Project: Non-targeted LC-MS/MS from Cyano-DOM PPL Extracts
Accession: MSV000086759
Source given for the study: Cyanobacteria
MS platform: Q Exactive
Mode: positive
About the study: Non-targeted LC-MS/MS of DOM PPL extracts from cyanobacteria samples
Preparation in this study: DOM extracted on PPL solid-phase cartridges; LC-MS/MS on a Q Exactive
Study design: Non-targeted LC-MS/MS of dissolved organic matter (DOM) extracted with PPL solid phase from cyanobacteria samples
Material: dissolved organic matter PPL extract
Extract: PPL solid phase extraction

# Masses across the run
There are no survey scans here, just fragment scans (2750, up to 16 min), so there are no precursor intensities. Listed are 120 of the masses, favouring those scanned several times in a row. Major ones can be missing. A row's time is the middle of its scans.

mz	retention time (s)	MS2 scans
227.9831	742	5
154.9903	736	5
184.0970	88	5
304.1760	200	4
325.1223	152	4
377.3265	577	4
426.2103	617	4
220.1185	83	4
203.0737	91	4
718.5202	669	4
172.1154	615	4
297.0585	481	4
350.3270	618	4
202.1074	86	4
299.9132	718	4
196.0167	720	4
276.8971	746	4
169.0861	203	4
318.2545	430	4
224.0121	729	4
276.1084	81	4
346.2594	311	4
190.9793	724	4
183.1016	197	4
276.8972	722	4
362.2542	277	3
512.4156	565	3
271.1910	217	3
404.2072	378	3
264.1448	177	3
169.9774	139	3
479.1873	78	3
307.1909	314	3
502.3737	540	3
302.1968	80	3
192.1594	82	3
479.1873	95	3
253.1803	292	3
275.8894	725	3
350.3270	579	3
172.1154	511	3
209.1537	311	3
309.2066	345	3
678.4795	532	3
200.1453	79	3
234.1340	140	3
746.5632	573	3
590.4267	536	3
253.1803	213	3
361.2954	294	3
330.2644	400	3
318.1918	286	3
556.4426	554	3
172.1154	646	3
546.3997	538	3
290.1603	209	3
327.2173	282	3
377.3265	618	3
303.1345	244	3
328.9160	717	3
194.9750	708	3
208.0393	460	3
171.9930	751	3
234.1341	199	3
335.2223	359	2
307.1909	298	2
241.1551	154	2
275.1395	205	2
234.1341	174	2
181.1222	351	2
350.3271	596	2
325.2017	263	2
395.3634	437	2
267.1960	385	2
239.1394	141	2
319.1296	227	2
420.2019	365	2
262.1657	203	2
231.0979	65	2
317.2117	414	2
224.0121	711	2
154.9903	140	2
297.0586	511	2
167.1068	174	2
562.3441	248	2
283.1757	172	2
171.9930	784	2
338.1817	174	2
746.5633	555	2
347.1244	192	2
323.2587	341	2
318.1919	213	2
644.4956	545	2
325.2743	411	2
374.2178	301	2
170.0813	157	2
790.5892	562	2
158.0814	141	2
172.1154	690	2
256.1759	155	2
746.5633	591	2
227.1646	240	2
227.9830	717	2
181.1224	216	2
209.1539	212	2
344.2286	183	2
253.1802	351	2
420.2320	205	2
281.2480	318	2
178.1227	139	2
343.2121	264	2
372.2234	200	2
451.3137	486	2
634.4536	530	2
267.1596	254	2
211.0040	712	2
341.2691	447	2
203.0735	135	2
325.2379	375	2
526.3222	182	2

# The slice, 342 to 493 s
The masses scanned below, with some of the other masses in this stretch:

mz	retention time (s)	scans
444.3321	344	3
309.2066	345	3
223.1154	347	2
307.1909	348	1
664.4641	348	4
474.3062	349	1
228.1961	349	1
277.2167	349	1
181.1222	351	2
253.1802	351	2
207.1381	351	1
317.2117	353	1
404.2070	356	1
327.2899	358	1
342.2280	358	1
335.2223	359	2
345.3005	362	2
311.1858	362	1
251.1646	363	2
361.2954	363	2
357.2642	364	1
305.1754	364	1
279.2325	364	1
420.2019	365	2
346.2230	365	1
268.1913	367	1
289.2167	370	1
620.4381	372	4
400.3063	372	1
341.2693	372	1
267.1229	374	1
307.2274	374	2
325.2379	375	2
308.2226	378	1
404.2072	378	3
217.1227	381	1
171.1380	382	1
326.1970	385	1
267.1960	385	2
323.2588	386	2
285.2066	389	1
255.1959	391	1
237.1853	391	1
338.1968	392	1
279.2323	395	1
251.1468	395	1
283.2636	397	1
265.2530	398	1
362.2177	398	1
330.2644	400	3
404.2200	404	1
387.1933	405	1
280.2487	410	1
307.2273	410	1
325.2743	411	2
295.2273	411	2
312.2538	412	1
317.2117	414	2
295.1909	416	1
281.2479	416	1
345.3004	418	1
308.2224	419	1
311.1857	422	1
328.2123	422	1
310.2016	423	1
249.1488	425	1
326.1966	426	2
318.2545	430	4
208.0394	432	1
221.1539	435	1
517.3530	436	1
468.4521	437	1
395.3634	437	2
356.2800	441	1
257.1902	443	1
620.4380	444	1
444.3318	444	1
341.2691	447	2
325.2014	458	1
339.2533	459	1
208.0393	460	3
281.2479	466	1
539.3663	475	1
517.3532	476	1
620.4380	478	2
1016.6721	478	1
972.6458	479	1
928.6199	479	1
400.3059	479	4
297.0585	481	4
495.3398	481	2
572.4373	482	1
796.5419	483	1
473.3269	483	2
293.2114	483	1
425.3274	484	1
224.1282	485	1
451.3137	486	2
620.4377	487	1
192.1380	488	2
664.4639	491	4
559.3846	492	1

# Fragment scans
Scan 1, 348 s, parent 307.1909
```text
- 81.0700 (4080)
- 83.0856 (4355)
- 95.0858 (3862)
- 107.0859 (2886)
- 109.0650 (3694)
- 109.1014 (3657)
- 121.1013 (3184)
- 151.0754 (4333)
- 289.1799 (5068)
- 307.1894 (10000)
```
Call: The ion is C18H27O4+. A better scan would help confirm this.
Peak formulas, by exact mass:
  m/z 81.0700 C6H9+
  m/z 83.0856 C6H11+
  m/z 95.0858 C7H11+
  m/z 107.0859 C8H11+
  m/z 109.0650 C7H9O+
  m/z 109.1014 C8H13+
  m/z 121.1013 C9H13+
  m/z 151.0754 C9H11O2+
  m/z 289.1799 C18H25O3+
  m/z 307.1894 precursor

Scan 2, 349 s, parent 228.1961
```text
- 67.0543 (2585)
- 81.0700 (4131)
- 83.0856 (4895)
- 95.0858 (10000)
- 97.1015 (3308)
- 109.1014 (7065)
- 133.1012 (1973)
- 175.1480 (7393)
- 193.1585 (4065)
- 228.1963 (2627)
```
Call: The ion is C13H26NO2+. Class: Fatty Acyls.
Peak formulas, by exact mass:
  m/z 67.0543 C5H7+
  m/z 81.0700 C6H9+
  m/z 83.0856 C6H11+
  m/z 95.0858 C7H11+
  m/z 97.1015 C7H13+
  m/z 109.1014 C8H13+
  m/z 133.1012 C10H13+
  m/z 175.1480 C13H19+
  m/z 193.1585 C13H21O+
  m/z 228.1963 precursor

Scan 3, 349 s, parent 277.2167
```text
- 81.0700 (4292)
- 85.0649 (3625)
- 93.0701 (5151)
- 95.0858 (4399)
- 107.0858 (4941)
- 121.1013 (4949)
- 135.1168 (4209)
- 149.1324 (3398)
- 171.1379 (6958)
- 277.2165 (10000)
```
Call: The ion is C18H29O2+. May be an in-source fragment.
Peak formulas, by exact mass:
  m/z 81.0700 C6H9+
  m/z 85.0649 C5H9O+
  m/z 93.0701 C7H9+
  m/z 95.0858 C7H11+
  m/z 107.0858 C8H11+
  m/z 121.1013 C9H13+
  m/z 135.1168 C10H15+
  m/z 149.1324 C11H17+
  m/z 171.1379 C10H19O2+
  m/z 277.2165 precursor

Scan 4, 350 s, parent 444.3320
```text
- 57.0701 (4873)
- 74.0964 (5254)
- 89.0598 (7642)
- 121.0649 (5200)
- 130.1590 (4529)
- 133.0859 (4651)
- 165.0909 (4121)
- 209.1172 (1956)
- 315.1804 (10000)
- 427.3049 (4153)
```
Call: The ion is C24H46NO6+.
Peak formulas, by exact mass:
  m/z 57.0701 C4H9+
  m/z 121.0649 C8H9O+
  m/z 165.0909 C10H13O2+
  m/z 209.1172 C12H17O3+
  m/z 315.1804 C16H27O6+
  m/z 427.3049 C24H43O6+

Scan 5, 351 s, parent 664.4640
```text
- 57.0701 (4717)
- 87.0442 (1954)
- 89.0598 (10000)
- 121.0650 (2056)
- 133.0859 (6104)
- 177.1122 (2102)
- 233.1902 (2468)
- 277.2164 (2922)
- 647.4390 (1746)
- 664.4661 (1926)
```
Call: The ion is C34H66NO11+.
Peak formulas, by exact mass:
  m/z 57.0701 C4H9+
  m/z 87.0442 C4H7O2+
  m/z 89.0598 C4H9O2+
  m/z 121.0650 C8H9O+
  m/z 133.0859 C6H13O3+
  m/z 177.1122 C8H17O4+
  m/z 233.1902 C16H25O+
  m/z 277.2164 C18H29O2+
  m/z 647.4390 C34H63O11+
  m/z 664.4661 precursor

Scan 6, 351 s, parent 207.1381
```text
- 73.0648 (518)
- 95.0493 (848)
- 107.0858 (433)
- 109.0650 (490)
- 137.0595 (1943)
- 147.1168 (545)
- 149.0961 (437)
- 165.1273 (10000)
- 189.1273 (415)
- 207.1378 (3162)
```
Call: The ion is C13H19O2+.
Peak formulas, by exact mass:
  m/z 73.0648 C4H9O+
  m/z 95.0493 C6H7O+
  m/z 107.0858 C8H11+
  m/z 109.0650 C7H9O+
  m/z 137.0595 C8H9O2+
  m/z 147.1168 C11H15+
  m/z 149.0961 C10H13O+
  m/z 165.1273 C11H17O+
  m/z 189.1273 C13H17O+
  m/z 207.1378 precursor

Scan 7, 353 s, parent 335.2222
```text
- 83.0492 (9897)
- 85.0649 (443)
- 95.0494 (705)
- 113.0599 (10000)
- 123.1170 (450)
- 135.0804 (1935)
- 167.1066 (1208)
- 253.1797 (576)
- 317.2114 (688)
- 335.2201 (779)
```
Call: The ion is C20H31O4+.
Peak formulas, by exact mass:
  m/z 83.0492 C5H7O+
  m/z 85.0649 C5H9O+
  m/z 95.0494 C6H7O+
  m/z 113.0599 C6H9O2+
  m/z 123.1170 C9H15+
  m/z 135.0804 C9H11O+
  m/z 167.1066 C10H15O2+
  m/z 253.1797 C15H25O3+
  m/z 317.2114 C20H29O3+
  m/z 335.2201 precursor

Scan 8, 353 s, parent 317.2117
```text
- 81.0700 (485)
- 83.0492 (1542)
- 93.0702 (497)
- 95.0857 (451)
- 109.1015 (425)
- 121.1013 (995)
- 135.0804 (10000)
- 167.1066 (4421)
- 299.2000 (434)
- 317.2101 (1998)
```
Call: The ion is C20H29O3+.
Peak formulas, by exact mass:
  m/z 81.0700 C6H9+
  m/z 83.0492 C5H7O+
  m/z 93.0702 C7H9+
  m/z 95.0857 C7H11+
  m/z 109.1015 C8H13+
  m/z 121.1013 C9H13+
  m/z 135.0804 C9H11O+
  m/z 167.1066 C10H15O2+
  m/z 299.2000 C20H27O2+
  m/z 317.2101 precursor

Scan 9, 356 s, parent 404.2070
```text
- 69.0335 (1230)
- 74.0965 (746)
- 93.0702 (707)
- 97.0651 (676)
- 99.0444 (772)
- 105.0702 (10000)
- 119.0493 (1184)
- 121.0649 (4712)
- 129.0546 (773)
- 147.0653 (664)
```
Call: Likely formula C22H26O6 ([M+NH4]+, ion C22H30NO6+).
Possible structures for C22H26O6 [M+NH4]+ (probability):
  Cc1ccc(C2OC3COC(c4ccc(C)cc4)OC3C(C(O)CO)O2)cc1 47%
  Cc1ccc(C2OCC(C(O)C(O)C3COC(c4ccc(C)cc4)O3)O2)cc1 9%
  Cc1ccccc1C1OC2COC(c3ccccc3C)OC2C(C(O)CO)O1 4%
  Cc1ccc(C2OCC(C3OC(c4ccc(C)cc4)OC3C(O)CO)O2)cc1 3%
  none of these 37%
Peak formulas, by exact mass:
  m/z 69.0335 C4H5O+
  m/z 93.0702 C7H9+
  m/z 97.0651 C6H9O+
  m/z 99.0444 C5H7O2+
  m/z 105.0702 C8H9+
  m/z 119.0493 C8H7O+
  m/z 121.0649 C8H9O+
  m/z 129.0546 C6H9O3+
  m/z 147.0653 C6H11O4+

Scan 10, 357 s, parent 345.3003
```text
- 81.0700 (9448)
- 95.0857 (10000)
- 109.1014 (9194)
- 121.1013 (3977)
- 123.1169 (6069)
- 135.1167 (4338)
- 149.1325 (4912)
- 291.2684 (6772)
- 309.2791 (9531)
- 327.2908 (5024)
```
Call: Likely formula C20H40O4 ([M+H]+, ion C20H41O4+).
Peak formulas, by exact mass:
  m/z 81.0700 C6H9+
  m/z 95.0857 C7H11+
  m/z 109.1014 C8H13+
  m/z 121.1013 C9H13+
  m/z 123.1169 C9H15+
  m/z 135.1167 C10H15+
  m/z 149.1325 C11H17+
  m/z 291.2684 C20H35O+
  m/z 309.2791 C20H37O2+
  m/z 327.2908 C20H39O3+

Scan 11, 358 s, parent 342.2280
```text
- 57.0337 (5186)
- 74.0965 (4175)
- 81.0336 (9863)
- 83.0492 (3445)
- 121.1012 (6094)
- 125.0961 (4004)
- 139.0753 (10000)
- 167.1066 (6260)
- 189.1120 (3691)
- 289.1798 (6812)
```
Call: The ion is C18H32NO5+.
Peak formulas, by exact mass:
  m/z 57.0337 C3H5O+
  m/z 81.0336 C5H5O+
  m/z 83.0492 C5H7O+
  m/z 121.1012 C9H13+
  m/z 125.0961 C8H13O+
  m/z 139.0753 C8H11O2+
  m/z 167.1066 C10H15O2+
  m/z 189.1120 C9H17O4+
  m/z 289.1798 C18H25O3+

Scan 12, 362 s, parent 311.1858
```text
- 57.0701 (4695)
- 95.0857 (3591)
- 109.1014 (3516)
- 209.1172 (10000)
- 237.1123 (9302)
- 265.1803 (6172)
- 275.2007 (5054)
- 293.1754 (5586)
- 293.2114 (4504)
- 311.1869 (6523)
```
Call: The ion is C17H27O5+.
Peak formulas, by exact mass:
  m/z 57.0701 C4H9+
  m/z 95.0857 C7H11+
  m/z 109.1014 C8H13+
  m/z 209.1172 C12H17O3+
  m/z 237.1123 C13H17O4+
  m/z 265.1803 C16H25O3+
  m/z 293.1754 C17H25O4+
  m/z 311.1869 precursor

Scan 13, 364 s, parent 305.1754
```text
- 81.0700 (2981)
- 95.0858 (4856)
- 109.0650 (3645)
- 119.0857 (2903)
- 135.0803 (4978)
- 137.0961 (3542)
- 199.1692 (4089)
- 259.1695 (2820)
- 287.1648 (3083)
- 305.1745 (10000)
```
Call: The ion is C18H25O4+.
Peak formulas, by exact mass:
  m/z 81.0700 C6H9+
  m/z 95.0858 C7H11+
  m/z 109.0650 C7H9O+
  m/z 119.0857 C9H11+
  m/z 135.0803 C9H11O+
  m/z 137.0961 C9H13O+
  m/z 259.1695 C17H23O2+
  m/z 287.1648 C18H23O3+
  m/z 305.1745 precursor

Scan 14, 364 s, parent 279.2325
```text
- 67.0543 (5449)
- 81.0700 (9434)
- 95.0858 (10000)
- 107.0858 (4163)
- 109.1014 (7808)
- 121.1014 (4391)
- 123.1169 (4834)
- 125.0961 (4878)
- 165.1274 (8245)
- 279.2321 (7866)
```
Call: The ion is C18H31O2+.
Peak formulas, by exact mass:
  m/z 67.0543 C5H7+
  m/z 81.0700 C6H9+
  m/z 95.0858 C7H11+
  m/z 107.0858 C8H11+
  m/z 109.1014 C8H13+
  m/z 121.1014 C9H13+
  m/z 123.1169 C9H15+
  m/z 125.0961 C8H13O+
  m/z 165.1274 C11H17O+
  m/z 279.2321 precursor

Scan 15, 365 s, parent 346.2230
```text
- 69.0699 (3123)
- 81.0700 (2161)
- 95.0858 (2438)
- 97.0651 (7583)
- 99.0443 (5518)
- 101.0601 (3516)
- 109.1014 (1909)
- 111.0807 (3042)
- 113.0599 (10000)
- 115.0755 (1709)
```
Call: The ion is C17H32NO6+.
Peak formulas, by exact mass:
  m/z 69.0699 C5H9+
  m/z 81.0700 C6H9+
  m/z 95.0858 C7H11+
  m/z 97.0651 C6H9O+
  m/z 99.0443 C5H7O2+
  m/z 101.0601 C5H9O2+
  m/z 109.1014 C8H13+
  m/z 111.0807 C7H11O+
  m/z 113.0599 C6H9O2+
  m/z 115.0755 C6H11O2+

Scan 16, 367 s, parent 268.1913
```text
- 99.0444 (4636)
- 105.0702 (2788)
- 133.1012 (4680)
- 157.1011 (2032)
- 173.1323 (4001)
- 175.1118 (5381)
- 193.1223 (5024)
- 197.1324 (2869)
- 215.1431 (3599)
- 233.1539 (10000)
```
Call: Likely formula C15H22O3 ([M+NH4]+, ion C15H26NO3+).
Peak formulas, by exact mass:
  m/z 99.0444 C5H7O2+
  m/z 105.0702 C8H9+
  m/z 133.1012 C10H13+
  m/z 157.1011 C12H13+
  m/z 173.1323 C13H17+
  m/z 175.1118 C12H15O+
  m/z 193.1223 C12H17O2+
  m/z 197.1324 C15H17+
  m/z 215.1431 C15H19O+
  m/z 233.1539 C15H21O2+

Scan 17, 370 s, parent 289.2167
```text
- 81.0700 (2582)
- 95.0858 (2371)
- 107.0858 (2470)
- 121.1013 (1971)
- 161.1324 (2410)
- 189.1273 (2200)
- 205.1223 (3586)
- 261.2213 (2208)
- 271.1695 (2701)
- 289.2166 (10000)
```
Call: The ion is C19H29O2+.
Peak formulas, by exact mass:
  m/z 81.0700 C6H9+
  m/z 95.0858 C7H11+
  m/z 107.0858 C8H11+
  m/z 121.1013 C9H13+
  m/z 161.1324 C12H17+
  m/z 189.1273 C13H17O+
  m/z 205.1223 C13H17O2+
  m/z 261.2213 C18H29O+
  m/z 289.2166 precursor

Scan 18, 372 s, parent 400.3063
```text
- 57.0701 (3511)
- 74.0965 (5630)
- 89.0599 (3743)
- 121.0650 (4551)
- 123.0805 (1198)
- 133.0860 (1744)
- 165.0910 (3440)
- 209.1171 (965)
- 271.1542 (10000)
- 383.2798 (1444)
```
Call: The ion is C22H42NO5+.
Peak formulas, by exact mass:
  m/z 57.0701 C4H9+
  m/z 121.0650 C8H9O+
  m/z 123.0805 C8H11O+
  m/z 165.0910 C10H13O2+
  m/z 209.1171 C12H17O3+
  m/z 271.1542 C14H23O5+
  m/z 383.2798 C22H39O5+

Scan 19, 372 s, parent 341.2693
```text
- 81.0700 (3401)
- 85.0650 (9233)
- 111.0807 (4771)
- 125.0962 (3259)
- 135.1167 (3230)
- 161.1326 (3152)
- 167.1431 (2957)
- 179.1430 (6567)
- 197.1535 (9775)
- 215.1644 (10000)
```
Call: Likely formula C20H36O4 ([M+H]+, ion C20H37O4+).
Peak formulas, by exact mass:
  m/z 81.0700 C6H9+
  m/z 85.0650 C5H9O+
  m/z 111.0807 C7H11O+
  m/z 125.0962 C8H13O+
  m/z 135.1167 C10H15+
  m/z 161.1326 C12H17+
  m/z 167.1431 C11H19O+
  m/z 179.1430 C12H19O+
  m/z 197.1535 C12H21O2+
  m/z 215.1644 C12H23O3+

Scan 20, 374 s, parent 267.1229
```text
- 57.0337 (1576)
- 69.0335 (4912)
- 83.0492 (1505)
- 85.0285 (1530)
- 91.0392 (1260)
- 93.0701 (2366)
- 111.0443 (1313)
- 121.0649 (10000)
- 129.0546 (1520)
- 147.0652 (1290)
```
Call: The ion is C14H19O5+.
Possible structures for C14H20O6 [M+H-H2O]+ (probability):
  Cc1ccc(C2OC(CO)C(O)C(C(O)CO)O2)cc1 6%
  Cc1ccc(C2OCC(O)C(C(O)C(O)CO)O2)cc1 6%
  none of these 88%
Peak formulas, by exact mass:
  m/z 57.0337 C3H5O+
  m/z 69.0335 C4H5O+
  m/z 83.0492 C5H7O+
  m/z 85.0285 C4H5O2+
  m/z 91.0392 C3H7O3+
  m/z 93.0701 C7H9+
  m/z 111.0443 C6H7O2+
  m/z 121.0649 C8H9O+
  m/z 129.0546 C6H9O3+
  m/z 147.0652 C6H11O4+

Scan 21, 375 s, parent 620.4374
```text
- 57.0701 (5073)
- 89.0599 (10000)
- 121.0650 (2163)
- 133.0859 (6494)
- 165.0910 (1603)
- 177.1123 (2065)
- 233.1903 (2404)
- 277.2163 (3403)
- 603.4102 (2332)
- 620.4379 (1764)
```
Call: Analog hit: Nonoxynol-9 | CCCCCCCCCc1ccc(OCCOCCOCCOCCOCCOCCOCCOCCOCCO)cc1 | [M+NH4]+ | delta -14.0157 | -CH2. 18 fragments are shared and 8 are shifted. Ion C32H62NO10+, neutral C32H58O10. Suggests one CH2 fewer (demethylated form or lower homolog). The scaffold is a hypothesis.
Peak formulas, by exact mass:
  m/z 57.0701 C4H9+
  m/z 89.0599 C4H9O2+
  m/z 121.0650 C8H9O+
  m/z 133.0859 C6H13O3+
  m/z 165.0910 C10H13O2+
  m/z 177.1123 C8H17O4+
  m/z 233.1903 C16H25O+
  m/z 277.2163 C18H29O2+
  m/z 603.4102 C32H59O10+
  m/z 620.4379 precursor

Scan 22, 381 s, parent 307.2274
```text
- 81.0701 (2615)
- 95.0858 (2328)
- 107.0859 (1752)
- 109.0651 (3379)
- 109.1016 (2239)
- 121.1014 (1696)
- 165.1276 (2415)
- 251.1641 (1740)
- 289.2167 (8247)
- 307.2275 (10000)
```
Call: The ion is C19H31O3+.
Peak formulas, by exact mass:
  m/z 81.0701 C6H9+
  m/z 95.0858 C7H11+
  m/z 107.0859 C8H11+
  m/z 109.0651 C7H9O+
  m/z 109.1016 C8H13+
  m/z 121.1014 C9H13+
  m/z 165.1276 C11H17O+
  m/z 251.1641 C15H23O3+
  m/z 289.2167 C19H29O2+
  m/z 307.2275 precursor

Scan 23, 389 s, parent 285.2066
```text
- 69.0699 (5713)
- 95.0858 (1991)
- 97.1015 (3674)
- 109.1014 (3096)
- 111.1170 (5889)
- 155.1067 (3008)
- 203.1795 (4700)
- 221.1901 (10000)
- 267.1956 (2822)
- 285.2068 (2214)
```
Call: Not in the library, but it fragments like Dodecanedioic acid (O=C(O)CCCCCCCCCCC(=O)O) offset by +54.0470 = +C4H6. (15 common, 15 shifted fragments) Likely C16H28O4, observed as [M+H]+. The formula is firmer than the structure.
Peak formulas, by exact mass:
  m/z 69.0699 C5H9+
  m/z 95.0858 C7H11+
  m/z 97.1015 C7H13+
  m/z 109.1014 C8H13+
  m/z 111.1170 C8H15+
  m/z 155.1067 C9H15O2+
  m/z 203.1795 C15H23+
  m/z 221.1901 C15H25O+
  m/z 267.1956 C16H27O3+
  m/z 285.2068 precursor

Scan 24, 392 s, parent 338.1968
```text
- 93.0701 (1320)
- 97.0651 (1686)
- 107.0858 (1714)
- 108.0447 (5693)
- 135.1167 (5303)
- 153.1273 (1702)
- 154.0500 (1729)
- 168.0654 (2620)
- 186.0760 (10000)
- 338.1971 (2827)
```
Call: Likely formula C18H27NO5 ([M+H]+, ion C18H28NO5+).
Peak formulas, by exact mass:
  m/z 93.0701 C7H9+
  m/z 97.0651 C6H9O+
  m/z 107.0858 C8H11+
  m/z 108.0447 C6H6NO+
  m/z 135.1167 C10H15+
  m/z 153.1273 C10H17O+
  m/z 154.0500 C7H8NO3+
  m/z 168.0654 C8H10NO3+
  m/z 186.0760 C8H12NO4+
  m/z 338.1971 precursor

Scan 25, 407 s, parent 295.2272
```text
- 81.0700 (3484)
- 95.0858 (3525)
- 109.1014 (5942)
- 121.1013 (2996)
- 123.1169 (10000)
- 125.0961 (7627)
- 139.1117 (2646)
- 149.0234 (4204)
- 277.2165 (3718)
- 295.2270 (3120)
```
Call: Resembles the [M+H-H2O]+ spectrum of FA 18:2;O (m/z 279.2319); the precursor differs by +O. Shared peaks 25, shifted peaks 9. That gives C18H31O3+. Treat the relationship as a lead only.
Peak formulas, by exact mass:
  m/z 81.0700 C6H9+
  m/z 95.0858 C7H11+
  m/z 109.1014 C8H13+
  m/z 121.1013 C9H13+
  m/z 123.1169 C9H15+
  m/z 125.0961 C8H13O+
  m/z 139.1117 C9H15O+
  m/z 277.2165 C18H29O2+
  m/z 295.2270 precursor

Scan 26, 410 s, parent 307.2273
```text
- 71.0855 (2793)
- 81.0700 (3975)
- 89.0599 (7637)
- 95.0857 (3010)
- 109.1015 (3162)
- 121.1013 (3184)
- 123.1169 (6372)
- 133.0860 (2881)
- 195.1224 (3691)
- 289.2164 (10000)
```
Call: The ion is C19H31O3+.
Peak formulas, by exact mass:
  m/z 71.0855 C5H11+
  m/z 81.0700 C6H9+
  m/z 95.0857 C7H11+
  m/z 109.1015 C8H13+
  m/z 121.1013 C9H13+
  m/z 123.1169 C9H15+
  m/z 289.2164 C19H29O2+

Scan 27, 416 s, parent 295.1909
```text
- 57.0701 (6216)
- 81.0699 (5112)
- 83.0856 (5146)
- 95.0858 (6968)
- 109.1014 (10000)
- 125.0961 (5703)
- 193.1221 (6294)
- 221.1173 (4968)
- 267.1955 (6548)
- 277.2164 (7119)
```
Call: The ion is C17H27O4+. A better scan would help confirm this.
Peak formulas, by exact mass:
  m/z 57.0701 C4H9+
  m/z 81.0699 C6H9+
  m/z 83.0856 C6H11+
  m/z 95.0858 C7H11+
  m/z 109.1014 C8H13+
  m/z 125.0961 C8H13O+
  m/z 193.1221 C12H17O2+
  m/z 221.1173 C13H17O3+
  m/z 267.1955 C16H27O3+

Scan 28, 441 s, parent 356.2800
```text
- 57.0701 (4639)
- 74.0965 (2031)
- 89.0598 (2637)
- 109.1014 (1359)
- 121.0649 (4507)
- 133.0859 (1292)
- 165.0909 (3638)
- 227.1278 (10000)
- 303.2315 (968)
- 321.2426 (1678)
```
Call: The ion is C20H38NO4+.
Peak formulas, by exact mass:
  m/z 57.0701 C4H9+
  m/z 109.1014 C8H13+
  m/z 121.0649 C8H9O+
  m/z 165.0909 C10H13O2+
  m/z 227.1278 C12H19O4+
  m/z 303.2315 C20H31O2+
  m/z 321.2426 C20H33O3+

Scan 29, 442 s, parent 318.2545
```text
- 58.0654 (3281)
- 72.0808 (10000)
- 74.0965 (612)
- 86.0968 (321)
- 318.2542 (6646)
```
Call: The ion is C19H32N3O+.
Peak formulas, by exact mass:
  m/z 58.0654 C3H8N+
  m/z 72.0808 C4H10N+
  m/z 74.0965 C4H12N+
  m/z 318.2542 precursor

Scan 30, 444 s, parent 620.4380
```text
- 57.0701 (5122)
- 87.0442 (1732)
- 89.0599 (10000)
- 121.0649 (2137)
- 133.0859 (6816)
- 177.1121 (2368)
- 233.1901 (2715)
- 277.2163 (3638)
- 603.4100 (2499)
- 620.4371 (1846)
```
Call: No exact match. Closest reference: Nonoxynol-9, CCCCCCCCCc1ccc(OCCOCCOCCOCCOCCOCCOCCOCCOCCO)cc1 ([M+NH4]+ 634.4525), shifted by -14.0157 (-CH2). 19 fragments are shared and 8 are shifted. Likely C32H58O10, observed as [M+NH4]+. Most simply one CH2 fewer (demethylated form or lower homolog), position undetermined. The link is tentative.
Peak formulas, by exact mass:
  m/z 57.0701 C4H9+
  m/z 87.0442 C4H7O2+
  m/z 89.0599 C4H9O2+
  m/z 121.0649 C8H9O+
  m/z 133.0859 C6H13O3+
  m/z 177.1121 C8H17O4+
  m/z 233.1901 C16H25O+
  m/z 277.2163 C18H29O2+
  m/z 603.4100 C32H59O10+
  m/z 620.4371 precursor

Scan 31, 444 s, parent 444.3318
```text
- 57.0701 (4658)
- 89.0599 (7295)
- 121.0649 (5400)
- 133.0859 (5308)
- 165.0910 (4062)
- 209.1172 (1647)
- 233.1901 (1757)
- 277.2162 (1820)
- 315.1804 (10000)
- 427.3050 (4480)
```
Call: The ion is C24H46NO6+. Class: Benzene and substituted derivatives.
Peak formulas, by exact mass:
  m/z 57.0701 C4H9+
  m/z 121.0649 C8H9O+
  m/z 165.0910 C10H13O2+
  m/z 209.1172 C12H17O3+
  m/z 233.1901 C16H25O+
  m/z 315.1804 C16H27O6+
  m/z 427.3050 C24H43O6+

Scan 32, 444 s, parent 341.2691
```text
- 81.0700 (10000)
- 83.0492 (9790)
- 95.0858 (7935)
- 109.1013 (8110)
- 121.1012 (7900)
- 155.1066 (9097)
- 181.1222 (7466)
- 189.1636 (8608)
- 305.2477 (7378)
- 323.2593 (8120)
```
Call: Likely formula C20H36O4 ([M+H]+, ion C20H37O4+).
Peak formulas, by exact mass:
  m/z 81.0700 C6H9+
  m/z 83.0492 C5H7O+
  m/z 95.0858 C7H11+
  m/z 109.1013 C8H13+
  m/z 121.1012 C9H13+
  m/z 155.1066 C9H15O2+
  m/z 181.1222 C11H17O2+
  m/z 305.2477 C20H33O2+
  m/z 323.2593 C20H35O3+

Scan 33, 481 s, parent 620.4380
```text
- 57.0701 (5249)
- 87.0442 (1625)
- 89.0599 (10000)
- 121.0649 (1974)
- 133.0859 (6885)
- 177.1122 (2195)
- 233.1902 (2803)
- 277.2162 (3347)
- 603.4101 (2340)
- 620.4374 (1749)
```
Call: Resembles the [M+NH4]+ spectrum of Nonoxynol-9 (CCCCCCCCCc1ccc(OCCOCCOCCOCCOCCOCCOCCOCCOCCO)cc1, m/z 634.4525); the precursor differs by -CH2. (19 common, 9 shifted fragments) That gives C32H58O10 ([M+NH4]+). Reads as one CH2 fewer (demethylated form or lower homolog).
Peak formulas, by exact mass:
  m/z 57.0701 C4H9+
  m/z 87.0442 C4H7O2+
  m/z 89.0599 C4H9O2+
  m/z 121.0649 C8H9O+
  m/z 133.0859 C6H13O3+
  m/z 177.1122 C8H17O4+
  m/z 233.1902 C16H25O+
  m/z 277.2162 C18H29O2+
  m/z 603.4101 C32H59O10+
  m/z 620.4374 precursor

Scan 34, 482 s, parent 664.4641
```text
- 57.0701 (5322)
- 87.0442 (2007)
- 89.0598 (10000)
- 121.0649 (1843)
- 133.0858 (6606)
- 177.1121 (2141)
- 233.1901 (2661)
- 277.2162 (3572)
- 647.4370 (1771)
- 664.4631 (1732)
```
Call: Level 3: related to the [M+NH4]+ ion of Nonoxynol-9, CCCCCCCCCc1ccc(OCCOCCOCCOCCOCCOCCOCCOCCOCCO)cc1, with +CH2O (+30.0106 Da). (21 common, 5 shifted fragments) Likely C34H62O11, observed as [M+NH4]+. The scaffold is a hypothesis.
Peak formulas, by exact mass:
  m/z 57.0701 C4H9+
  m/z 87.0442 C4H7O2+
  m/z 89.0598 C4H9O2+
  m/z 121.0649 C8H9O+
  m/z 133.0858 C6H13O3+
  m/z 177.1121 C8H17O4+
  m/z 277.2162 C18H29O2+
  m/z 647.4370 C34H63O11+
  m/z 664.4631 precursor

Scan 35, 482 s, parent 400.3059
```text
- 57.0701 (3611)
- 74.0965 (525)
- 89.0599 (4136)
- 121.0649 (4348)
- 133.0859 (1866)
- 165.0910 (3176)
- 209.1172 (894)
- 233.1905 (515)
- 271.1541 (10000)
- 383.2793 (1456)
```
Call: The ion is C22H42NO5+. Class: Benzene and substituted derivatives.
Peak formulas, by exact mass:
  m/z 57.0701 C4H9+
  m/z 121.0649 C8H9O+
  m/z 165.0910 C10H13O2+
  m/z 209.1172 C12H17O3+
  m/z 271.1541 C14H23O5+
  m/z 383.2793 C22H39O5+

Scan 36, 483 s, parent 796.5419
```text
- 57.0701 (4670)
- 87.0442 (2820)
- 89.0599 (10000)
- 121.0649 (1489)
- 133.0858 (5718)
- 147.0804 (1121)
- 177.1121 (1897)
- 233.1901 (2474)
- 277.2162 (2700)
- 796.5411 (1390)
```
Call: Likely formula C40H74O14 ([M+NH4]+, ion C40H78NO14+). Class: Benzene and substituted derivatives.
Possible structures for C40H74O14 [M+NH4]+ (probability):
  Triton X-100.13, CC(C)(C)CC(C)(C)c1ccc(OCCOCCOCCOCCOCCOCCOCCOCCOCCOCCOCCOCCOCCO)cc1 48%
  CCCCCCCCc1ccc(OCCOCCOCCOCCOCCOCCOCCOCCOCCOCCOCCOCCOCCO)cc1 15%
  none of these 37%
Peak formulas, by exact mass:
  m/z 57.0701 C4H9+
  m/z 87.0442 C4H7O2+
  m/z 89.0599 C4H9O2+
  m/z 121.0649 C8H9O+
  m/z 133.0858 C6H13O3+
  m/z 147.0804 C10H11O+
  m/z 177.1121 C8H17O4+
  m/z 233.1901 C16H25O+
  m/z 277.2162 C18H29O2+
  m/z 796.5411 precursor

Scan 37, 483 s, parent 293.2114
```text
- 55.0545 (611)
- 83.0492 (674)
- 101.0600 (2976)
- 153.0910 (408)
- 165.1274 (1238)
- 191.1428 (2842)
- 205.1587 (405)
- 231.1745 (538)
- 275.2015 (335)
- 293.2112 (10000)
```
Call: The ion is C18H29O3+.
Peak formulas, by exact mass:
  m/z 55.0545 C4H7+
  m/z 83.0492 C5H7O+
  m/z 101.0600 C5H9O2+
  m/z 153.0910 C9H13O2+
  m/z 165.1274 C11H17O+
  m/z 191.1428 C13H19O+
  m/z 205.1587 C14H21O+
  m/z 231.1745 C16H23O+
  m/z 275.2015 C18H27O2+
  m/z 293.2112 precursor

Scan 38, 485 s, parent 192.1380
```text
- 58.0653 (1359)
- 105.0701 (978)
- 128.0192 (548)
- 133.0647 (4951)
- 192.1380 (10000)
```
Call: The ion is C12H18NO+.
Peak formulas, by exact mass:
  m/z 58.0653 C3H8N+
  m/z 105.0701 C8H9+
  m/z 133.0647 C9H9O+
  m/z 192.1380 precursor

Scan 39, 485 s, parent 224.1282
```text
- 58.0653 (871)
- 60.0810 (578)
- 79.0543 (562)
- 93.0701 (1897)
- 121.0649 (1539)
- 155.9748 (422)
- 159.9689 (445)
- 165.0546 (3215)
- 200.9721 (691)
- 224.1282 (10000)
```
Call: The ion is C12H18NO3+.
Peak formulas, by exact mass:
  m/z 58.0653 C3H8N+
  m/z 60.0810 C3H10N+
  m/z 79.0543 C6H7+
  m/z 93.0701 C7H9+
  m/z 121.0649 C8H9O+
  m/z 165.0546 C9H9O3+
  m/z 224.1282 precursor

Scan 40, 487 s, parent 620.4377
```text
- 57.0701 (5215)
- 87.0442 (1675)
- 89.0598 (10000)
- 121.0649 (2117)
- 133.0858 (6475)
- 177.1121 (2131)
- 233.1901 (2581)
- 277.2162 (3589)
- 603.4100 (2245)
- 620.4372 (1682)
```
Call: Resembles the [M+NH4]+ spectrum of Nonoxynol-9 (CCCCCCCCCc1ccc(OCCOCCOCCOCCOCCOCCOCCOCCOCCO)cc1, m/z 634.4525); the precursor differs by -CH2. 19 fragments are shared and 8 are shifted. Formula C32H58O10, [M+NH4]+. Suggests one CH2 fewer (demethylated form or lower homolog).
Peak formulas, by exact mass:
  m/z 57.0701 C4H9+
  m/z 87.0442 C4H7O2+
  m/z 89.0598 C4H9O2+
  m/z 121.0649 C8H9O+
  m/z 133.0858 C6H13O3+
  m/z 177.1121 C8H17O4+
  m/z 233.1901 C16H25O+
  m/z 277.2162 C18H29O2+
  m/z 603.4100 C32H59O10+
  m/z 620.4372 precursor

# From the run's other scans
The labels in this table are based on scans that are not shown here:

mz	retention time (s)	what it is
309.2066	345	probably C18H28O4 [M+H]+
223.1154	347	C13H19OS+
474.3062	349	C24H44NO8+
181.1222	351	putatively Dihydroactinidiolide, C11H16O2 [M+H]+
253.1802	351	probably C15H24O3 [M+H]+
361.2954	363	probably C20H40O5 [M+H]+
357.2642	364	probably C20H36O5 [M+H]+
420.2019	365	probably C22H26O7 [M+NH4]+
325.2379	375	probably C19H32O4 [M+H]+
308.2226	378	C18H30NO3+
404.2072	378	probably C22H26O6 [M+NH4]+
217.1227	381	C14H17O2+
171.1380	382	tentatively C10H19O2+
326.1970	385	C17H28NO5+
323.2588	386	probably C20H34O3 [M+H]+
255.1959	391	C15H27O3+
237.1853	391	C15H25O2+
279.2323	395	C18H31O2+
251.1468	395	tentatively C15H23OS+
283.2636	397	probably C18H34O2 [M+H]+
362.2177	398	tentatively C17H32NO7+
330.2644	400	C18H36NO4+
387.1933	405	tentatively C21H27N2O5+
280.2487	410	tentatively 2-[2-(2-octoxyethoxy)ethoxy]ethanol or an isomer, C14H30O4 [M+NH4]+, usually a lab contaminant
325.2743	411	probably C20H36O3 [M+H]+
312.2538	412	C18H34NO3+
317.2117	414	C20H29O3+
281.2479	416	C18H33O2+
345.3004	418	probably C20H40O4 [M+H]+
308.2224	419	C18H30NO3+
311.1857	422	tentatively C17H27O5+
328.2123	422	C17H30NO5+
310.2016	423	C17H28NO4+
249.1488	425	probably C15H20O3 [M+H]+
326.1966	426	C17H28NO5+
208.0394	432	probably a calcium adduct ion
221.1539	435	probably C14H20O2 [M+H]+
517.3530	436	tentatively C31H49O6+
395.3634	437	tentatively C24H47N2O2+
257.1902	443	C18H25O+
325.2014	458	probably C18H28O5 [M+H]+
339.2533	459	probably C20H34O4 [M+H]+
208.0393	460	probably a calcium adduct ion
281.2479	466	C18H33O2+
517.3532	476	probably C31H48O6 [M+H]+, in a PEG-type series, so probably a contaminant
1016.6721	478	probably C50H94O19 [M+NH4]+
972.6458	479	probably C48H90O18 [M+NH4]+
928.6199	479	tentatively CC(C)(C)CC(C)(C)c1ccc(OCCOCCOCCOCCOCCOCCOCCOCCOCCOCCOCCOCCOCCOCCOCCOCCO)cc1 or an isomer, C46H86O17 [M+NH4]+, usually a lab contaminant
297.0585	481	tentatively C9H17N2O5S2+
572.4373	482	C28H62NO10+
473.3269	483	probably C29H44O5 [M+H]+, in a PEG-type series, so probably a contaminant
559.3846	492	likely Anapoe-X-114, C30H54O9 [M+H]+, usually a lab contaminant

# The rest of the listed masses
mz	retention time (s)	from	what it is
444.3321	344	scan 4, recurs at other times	C24H46NO6+ (perhaps background, or a peak's tail)
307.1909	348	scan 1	probably C18H27O4+
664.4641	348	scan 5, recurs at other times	C34H66NO11+ (perhaps background, or a peak's tail)
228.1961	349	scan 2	C13H26NO2+
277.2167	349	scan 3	C18H29O2+
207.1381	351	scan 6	C13H19O2+
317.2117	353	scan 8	C20H29O3+
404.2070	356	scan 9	probably C22H26O6 [M+NH4]+
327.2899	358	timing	probably [M+H-H2O]+ of the molecule that gives 345.3005 (C20H40O4)
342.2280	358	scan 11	C18H32NO5+
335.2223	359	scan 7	C20H31O4+
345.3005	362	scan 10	probably C20H40O4 [M+H]+
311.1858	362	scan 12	C17H27O5+
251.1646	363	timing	probably [M+H]+ of the molecule that gives 268.1913 (C15H22O3)
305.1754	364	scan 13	C18H25O4+
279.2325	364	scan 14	C18H31O2+
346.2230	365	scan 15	C17H32NO6+
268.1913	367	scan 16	probably C15H22O3 [M+NH4]+
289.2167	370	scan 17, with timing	probably [M+H-2H2O]+ of the molecule that gives 325.2379 (C19H32O4)
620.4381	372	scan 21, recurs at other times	probably C32H58O10 [M+NH4]+ (perhaps background, or a peak's tail)
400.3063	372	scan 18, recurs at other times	C22H42NO5+ (perhaps background, or a peak's tail)
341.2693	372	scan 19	probably C20H36O4 [M+H]+
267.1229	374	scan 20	C14H19O5+
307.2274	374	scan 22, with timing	probably [M+H-H2O]+ of the molecule that gives 325.2379 (C19H32O4)
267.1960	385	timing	probably [M+H-H2O]+ of the molecule that gives 285.2066 (C16H28O4)
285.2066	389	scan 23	probably C16H28O4 [M+H]+
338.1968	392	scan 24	probably C18H27NO5 [M+H]+
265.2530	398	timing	probably [M+H-H2O]+ of the molecule that gives 283.2636 (C18H34O2)
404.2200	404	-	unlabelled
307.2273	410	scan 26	C19H31O3+
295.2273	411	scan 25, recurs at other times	C18H31O3+ (perhaps background, or a peak's tail)
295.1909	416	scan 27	probably C17H27O4+
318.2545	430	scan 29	C19H32N3O+
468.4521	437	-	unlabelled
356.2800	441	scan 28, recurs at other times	C20H38NO4+ (perhaps background, or a peak's tail)
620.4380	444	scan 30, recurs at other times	probably C32H58O10 [M+NH4]+ (perhaps background, or a peak's tail)
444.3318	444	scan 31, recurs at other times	C24H46NO6+ (perhaps background, or a peak's tail)
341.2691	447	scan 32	probably C20H36O4 [M+H]+
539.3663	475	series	likely an ethoxylated polymer, in a series with steps of C2H4O
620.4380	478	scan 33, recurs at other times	probably C32H58O10 [M+NH4]+ (perhaps background, or a peak's tail)
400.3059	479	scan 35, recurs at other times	C22H42NO5+ (perhaps background, or a peak's tail)
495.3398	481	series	likely an ethoxylated polymer, in a series with steps of C2H4O
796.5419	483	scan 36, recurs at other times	probably C40H74O14 [M+NH4]+ (perhaps background, or a peak's tail)
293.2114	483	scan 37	C18H29O3+
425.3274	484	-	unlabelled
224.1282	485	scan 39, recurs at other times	C12H18NO3+ (perhaps background, or a peak's tail)
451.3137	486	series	likely an ethoxylated polymer, in a series with steps of C2H4O
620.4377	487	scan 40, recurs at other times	probably C32H58O10 [M+NH4]+ (perhaps background, or a peak's tail)
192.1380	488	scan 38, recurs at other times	C12H18NO+ (perhaps background, or a peak's tail)
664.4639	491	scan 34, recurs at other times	probably C34H62O11 [M+NH4]+ (perhaps background, or a peak's tail)

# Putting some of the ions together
- At 362 s, 2 masses probably come from one molecule, C20H40O4: 345.3005 [M+H]+ and 327.2899 [M+H-H2O]+.
- At 367 s, 2 masses probably come from one molecule, C15H22O3: 268.1913 [M+NH4]+ and 251.1646 [M+H]+.
- At 375 s, 3 masses probably come from one molecule, C19H32O4: 325.2379 [M+H]+, 307.2274 [M+H-H2O]+ and 289.2167 [M+H-2H2O]+.
- At 389 s, 2 masses probably come from one molecule, C16H28O4: 285.2066 [M+H]+ and 267.1960 [M+H-H2O]+.
- At 397 s, 2 masses probably come from one molecule, C18H34O2: 283.2636 [M+H]+ and 265.2530 [M+H-H2O]+.